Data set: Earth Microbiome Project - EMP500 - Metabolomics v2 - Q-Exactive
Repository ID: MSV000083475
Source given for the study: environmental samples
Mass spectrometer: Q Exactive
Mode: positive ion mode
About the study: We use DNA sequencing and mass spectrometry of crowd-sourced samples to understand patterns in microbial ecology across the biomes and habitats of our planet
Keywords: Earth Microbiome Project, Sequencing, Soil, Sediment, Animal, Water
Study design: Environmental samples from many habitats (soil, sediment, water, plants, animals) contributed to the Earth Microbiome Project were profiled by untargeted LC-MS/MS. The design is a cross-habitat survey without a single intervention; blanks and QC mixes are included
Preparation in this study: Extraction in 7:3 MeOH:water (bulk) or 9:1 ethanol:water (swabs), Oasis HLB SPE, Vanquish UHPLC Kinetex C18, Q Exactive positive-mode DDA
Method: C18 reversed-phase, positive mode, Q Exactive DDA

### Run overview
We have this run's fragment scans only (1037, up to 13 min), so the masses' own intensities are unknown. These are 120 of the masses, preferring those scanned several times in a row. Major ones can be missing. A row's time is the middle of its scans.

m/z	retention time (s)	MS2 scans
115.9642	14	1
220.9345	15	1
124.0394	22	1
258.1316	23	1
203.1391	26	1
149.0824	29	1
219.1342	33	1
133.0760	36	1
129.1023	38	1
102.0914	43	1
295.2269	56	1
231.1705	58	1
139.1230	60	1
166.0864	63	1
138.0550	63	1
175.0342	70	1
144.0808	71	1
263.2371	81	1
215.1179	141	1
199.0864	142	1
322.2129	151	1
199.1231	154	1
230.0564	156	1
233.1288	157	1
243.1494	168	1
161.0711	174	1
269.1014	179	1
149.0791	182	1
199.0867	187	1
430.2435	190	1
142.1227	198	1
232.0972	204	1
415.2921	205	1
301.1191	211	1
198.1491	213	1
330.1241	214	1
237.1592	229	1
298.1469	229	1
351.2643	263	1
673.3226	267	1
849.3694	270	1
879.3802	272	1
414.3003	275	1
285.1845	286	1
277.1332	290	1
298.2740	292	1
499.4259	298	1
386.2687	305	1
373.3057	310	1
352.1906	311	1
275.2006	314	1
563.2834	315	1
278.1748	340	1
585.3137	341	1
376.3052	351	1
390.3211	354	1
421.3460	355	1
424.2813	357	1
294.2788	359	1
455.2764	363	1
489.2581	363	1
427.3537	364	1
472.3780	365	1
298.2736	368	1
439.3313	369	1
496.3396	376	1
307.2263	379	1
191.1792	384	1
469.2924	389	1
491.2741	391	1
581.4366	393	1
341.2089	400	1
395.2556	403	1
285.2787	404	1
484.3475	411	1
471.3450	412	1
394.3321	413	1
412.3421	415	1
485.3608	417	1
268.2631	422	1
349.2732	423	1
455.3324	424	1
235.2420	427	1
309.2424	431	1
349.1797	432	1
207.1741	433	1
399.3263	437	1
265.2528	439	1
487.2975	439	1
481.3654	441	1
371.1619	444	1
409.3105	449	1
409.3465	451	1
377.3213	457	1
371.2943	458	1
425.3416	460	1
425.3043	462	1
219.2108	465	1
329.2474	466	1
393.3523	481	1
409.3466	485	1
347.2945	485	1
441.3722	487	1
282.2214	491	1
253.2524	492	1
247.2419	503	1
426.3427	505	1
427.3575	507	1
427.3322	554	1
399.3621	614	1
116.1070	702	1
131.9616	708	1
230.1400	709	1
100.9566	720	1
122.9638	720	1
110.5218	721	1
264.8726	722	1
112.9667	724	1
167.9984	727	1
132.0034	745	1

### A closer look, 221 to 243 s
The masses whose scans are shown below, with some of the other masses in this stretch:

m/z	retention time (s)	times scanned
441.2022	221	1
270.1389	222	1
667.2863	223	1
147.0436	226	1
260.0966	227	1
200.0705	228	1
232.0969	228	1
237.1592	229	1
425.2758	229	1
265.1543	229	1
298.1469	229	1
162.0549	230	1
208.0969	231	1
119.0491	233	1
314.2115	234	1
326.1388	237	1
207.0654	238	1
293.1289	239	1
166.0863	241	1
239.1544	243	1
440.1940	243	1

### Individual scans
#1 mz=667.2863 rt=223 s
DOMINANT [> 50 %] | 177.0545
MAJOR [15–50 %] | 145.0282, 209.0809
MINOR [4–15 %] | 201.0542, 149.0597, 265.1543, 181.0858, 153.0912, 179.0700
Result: Ion formula probably C35H43N2O11+.
Assigned peaks: 145.0282 C9H5O2+ | 149.0597 C9H9O2+ | 153.0912 C9H13O2+ | 177.0545 C10H9O3+ | 179.0700 C10H11O3+ | 181.0858 C10H13O3+ | 201.0542 C12H9O3+ | 209.0809 C11H13O4+ | 265.1543 C14H21N2O3+

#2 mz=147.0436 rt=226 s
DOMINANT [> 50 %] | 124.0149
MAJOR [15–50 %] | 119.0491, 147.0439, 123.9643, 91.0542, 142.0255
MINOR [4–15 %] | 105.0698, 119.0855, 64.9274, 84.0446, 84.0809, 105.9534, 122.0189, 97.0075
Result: Composition C9H7O2+; not identified further. Some main peaks are unassigned, so the spectrum may be mixed.

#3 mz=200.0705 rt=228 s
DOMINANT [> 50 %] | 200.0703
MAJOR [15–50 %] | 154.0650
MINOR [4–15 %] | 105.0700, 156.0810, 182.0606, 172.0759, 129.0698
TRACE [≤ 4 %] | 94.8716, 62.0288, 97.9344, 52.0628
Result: Ion C12H10NO2+, likely [M+H]+ of C12H9NO2; structure open.
Assigned peaks: 129.0698 C10H9+ loss of C2HNO2 | 154.0650 C11H8N+ loss of CH2O2 | 156.0810 C11H10N+ loss of CO2 | 172.0759 C11H10NO+ loss of CO | 182.0606 C12H8NO+ loss of H2O | 200.0703 C12H10NO2+ precursor
Possible structures for C12H9NO2 [M+H]+ (probability): 4-(1H-indol-5-yl)but-3-ynoic acid, O=C(O)CC#Cc1ccc2[nH]ccc2c1, p=8% | 3-(1H-indol-3-yl)-2H-furan-5-one, O=C1C=C(c2c[nH]c3ccccc23)CO1, p=3% | other, p=89%

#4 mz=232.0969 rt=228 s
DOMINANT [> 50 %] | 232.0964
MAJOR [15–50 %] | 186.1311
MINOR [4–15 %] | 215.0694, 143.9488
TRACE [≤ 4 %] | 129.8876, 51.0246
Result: Ion formula probably C13H14NO3+. This ion alone may not settle the call.

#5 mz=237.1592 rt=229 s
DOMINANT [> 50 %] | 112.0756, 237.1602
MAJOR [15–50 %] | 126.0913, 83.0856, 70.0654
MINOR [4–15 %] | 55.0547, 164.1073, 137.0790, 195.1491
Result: Composition C13H21N2O2+; not identified further.
Assigned peaks: 55.0547 C4H7+ | 70.0654 C4H8N+ | 83.0856 C6H11+ | 112.0756 C6H10NO+ | 126.0913 C7H12NO+ | 164.1073 C10H14NO+ loss of C3H7NO | 195.1491 C11H19N2O+ loss of C2H2O | 237.1602 C13H21N2O2+ precursor

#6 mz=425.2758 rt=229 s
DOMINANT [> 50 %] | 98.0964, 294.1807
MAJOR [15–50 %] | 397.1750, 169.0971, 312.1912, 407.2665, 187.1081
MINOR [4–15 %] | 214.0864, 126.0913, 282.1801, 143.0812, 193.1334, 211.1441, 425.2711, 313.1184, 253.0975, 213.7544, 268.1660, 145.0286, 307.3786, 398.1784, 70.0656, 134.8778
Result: Ion formula probably C21H37N4O5+.
Assigned peaks: 70.0656 C4H8N+ | 98.0964 C6H12N+ | 126.0913 C7H12NO+ | 143.0812 C6H11N2O2+ | 145.0286 C9H5O2+ | 169.0971 C8H13N2O2+ | 187.1081 C8H15N2O3+ | 193.1334 C11H17N2O+ | 211.1441 C11H19N2O2+ | 214.0864 C13H12NO2+ | 268.1660 C13H22N3O3+ | 282.1801 C14H24N3O3+ | 294.1807 C15H24N3O3+ | 312.1912 C15H26N3O4+ | 407.2665 C21H35N4O4+ loss of H2O | 425.2711 C21H37N4O5+ precursor

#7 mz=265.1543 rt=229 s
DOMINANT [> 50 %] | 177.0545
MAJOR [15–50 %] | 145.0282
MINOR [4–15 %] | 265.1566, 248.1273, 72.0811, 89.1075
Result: Neutral formula C14H20N2O3 ([M+H]+); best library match Feruloylputrescine, SMILES COc1cc(C=CC(=O)NCCCCN)ccc1O.
Assigned peaks: 72.0811 C4H10N+ from *CCCCN | 89.1075 C4H13N2+ from *NCCCCN | 145.0282 C9H5O2+ | 177.0545 C10H9O3+ feruloyl acylium | 248.1273 C14H18NO3+ loss of NH3 | 265.1566 C14H21N2O3+ precursor

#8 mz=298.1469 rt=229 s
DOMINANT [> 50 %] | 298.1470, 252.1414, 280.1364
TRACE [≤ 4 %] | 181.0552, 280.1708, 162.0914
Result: Ion C15H24NO3S+, likely [M+H]+ of C15H23NO3S; structure open.
Assigned peaks: 162.0914 C10H12NO+ | 252.1414 C14H22NOS+ loss of CH2O2 | 280.1364 C15H22NO2S+ loss of H2O | 298.1470 C15H24NO3S+ precursor
Possible structures for C15H23NO3S [M+H]+ (probability): CC1(C)Cc2c(sc(=O)n2CCCC(=O)O)C(C)(C)C1, p=8% | CC(C)(C)C1CCc2c(sc(=O)n2CCCC(=O)O)C1, p=5% | other, p=87%

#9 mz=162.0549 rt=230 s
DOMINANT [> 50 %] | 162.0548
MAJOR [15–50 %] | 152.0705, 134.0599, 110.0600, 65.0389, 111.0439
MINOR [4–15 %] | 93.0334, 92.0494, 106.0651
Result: Composition C9H8NO2+; not identified further.

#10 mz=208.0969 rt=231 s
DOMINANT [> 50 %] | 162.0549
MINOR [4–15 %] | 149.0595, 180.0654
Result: Ion C11H14NO3+, likely [M+H]+ of C11H13NO3; structure open.
Assigned peaks: 149.0595 C9H9O2+ loss of C2H5NO | 162.0549 C9H8NO2+ loss of C2H6O | 180.0654 C9H10NO3+ loss of C2H4
Possible structures for C11H13NO3 [M+H]+ (probability): ethyl 3-acetamidobenzoate, CCOC(=O)c1cccc(NC(C)=O)c1, p=18% | other, p=82%

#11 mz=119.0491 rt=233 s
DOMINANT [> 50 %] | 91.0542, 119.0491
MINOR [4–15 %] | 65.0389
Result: Composition C8H7O+; not identified further.
Assigned peaks: 65.0389 C5H5+ loss of C3H2O | 91.0542 C7H7+ loss of CO | 119.0491 C8H7O+ precursor
Possible structures (probability): Phenylacetic acid, O=C(O)Cc1ccccc1 as [M+H-H2O]+, p=28% | Benzofuran, c1ccc2occc2c1 as [M+H]+, p=7% | other, p=65%

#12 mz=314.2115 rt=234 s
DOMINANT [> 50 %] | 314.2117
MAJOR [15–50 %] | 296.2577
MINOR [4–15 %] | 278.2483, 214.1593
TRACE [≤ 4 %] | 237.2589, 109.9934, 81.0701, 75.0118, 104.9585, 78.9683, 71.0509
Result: Ion formula probably C20H28NO2+. This ion alone may not settle the call.

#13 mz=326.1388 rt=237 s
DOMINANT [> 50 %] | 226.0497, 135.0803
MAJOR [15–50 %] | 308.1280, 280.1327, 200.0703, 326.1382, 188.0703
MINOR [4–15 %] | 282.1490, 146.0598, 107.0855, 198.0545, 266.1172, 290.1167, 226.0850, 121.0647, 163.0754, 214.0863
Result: Composition C19H20NO4+; not identified further.
Assigned peaks: 107.0855 C8H11+ | 121.0647 C8H9O+ | 135.0803 C9H11O+ | 146.0598 C9H8NO+ | 163.0754 C10H11O2+ | 188.0703 C11H10NO2+ | 198.0545 C12H8NO2+ | 200.0703 C12H10NO2+ | 214.0863 C13H12NO2+ | 226.0497 C13H8NO3+ | 266.1172 C17H16NO2+ loss of C2H4O2 | 280.1327 C18H18NO2+ loss of CH2O2 | 282.1490 C18H20NO2+ loss of CO2 | 290.1167 C19H16NO2+ loss of 2 H2O | 308.1280 C19H18NO3+ loss of H2O | 326.1382 C19H20NO4+ precursor
Possible structures for C19H19NO4 [M+H]+ (probability): CC=C1COC(O)C2(C)c3c([nH]cc(-c4ccccc4)c3=O)OC12, p=15% | other, p=85%

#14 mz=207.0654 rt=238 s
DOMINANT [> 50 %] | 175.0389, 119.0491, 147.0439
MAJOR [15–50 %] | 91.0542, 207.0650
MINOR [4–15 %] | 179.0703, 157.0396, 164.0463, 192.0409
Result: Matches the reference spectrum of Sinapic acid. Formula C11H12O5, ion [M+H-H2O]+, structure C(=CC(=O)O)c1cc(OC)c(O)c(OC)c1.
Assigned peaks: 91.0542 C7H7+ benzyl/tropylium | 119.0491 C8H7O+ loss of C3H4O3 | 147.0439 C9H7O2+ coumaroyl acylium | 175.0389 C10H7O3+ loss of CH4O | 179.0703 C10H11O3+ loss of CO | 207.0650 C11H11O4+ precursor

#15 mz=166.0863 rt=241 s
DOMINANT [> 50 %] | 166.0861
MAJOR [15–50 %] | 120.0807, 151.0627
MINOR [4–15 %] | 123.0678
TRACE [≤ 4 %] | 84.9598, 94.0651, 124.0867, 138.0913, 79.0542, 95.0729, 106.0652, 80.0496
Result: Ion C9H12NO2+, likely [M+H]+ of C9H11NO2; structure open.
Assigned peaks: 79.0542 C6H7+ loss of C3H5NO2 | 80.0496 C5H6N+ loss of C4H6O2 | 94.0651 C6H8N+ loss of C3H4O2 | 106.0652 C7H8N+ loss of C2H4O2 | 120.0807 C8H10N+ loss of CH2O2 | 123.0678 C7H9NO+• | 138.0913 C8H12NO+ loss of CO | 151.0627 C8H9NO2+• | 166.0861 C9H12NO2+ precursor

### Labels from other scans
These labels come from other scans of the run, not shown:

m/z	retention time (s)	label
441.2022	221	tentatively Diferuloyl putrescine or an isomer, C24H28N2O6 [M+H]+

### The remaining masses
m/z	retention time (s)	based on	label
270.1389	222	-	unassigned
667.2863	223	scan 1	tentatively C35H43N2O11+
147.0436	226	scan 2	probably C9H7O2+ (the spectrum may be mixed)
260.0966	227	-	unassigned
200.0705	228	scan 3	probably C12H9NO2 [M+H]+
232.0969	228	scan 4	tentatively C13H14NO3+
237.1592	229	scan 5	C13H21N2O2+
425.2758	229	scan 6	tentatively C21H37N4O5+
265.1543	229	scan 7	putatively Feruloylputrescine, C14H20N2O3 [M+H]+
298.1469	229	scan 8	probably C15H23NO3S [M+H]+
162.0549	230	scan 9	probably C9H8NO2+
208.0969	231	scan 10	probably C11H13NO3 [M+H]+
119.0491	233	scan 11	C8H7O+
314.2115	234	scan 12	tentatively C20H28NO2+
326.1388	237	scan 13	C19H20NO4+
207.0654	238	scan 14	putatively Sinapic acid, C11H12O5 [M+H-H2O]+
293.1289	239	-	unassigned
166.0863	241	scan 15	probably C9H11NO2 [M+H]+
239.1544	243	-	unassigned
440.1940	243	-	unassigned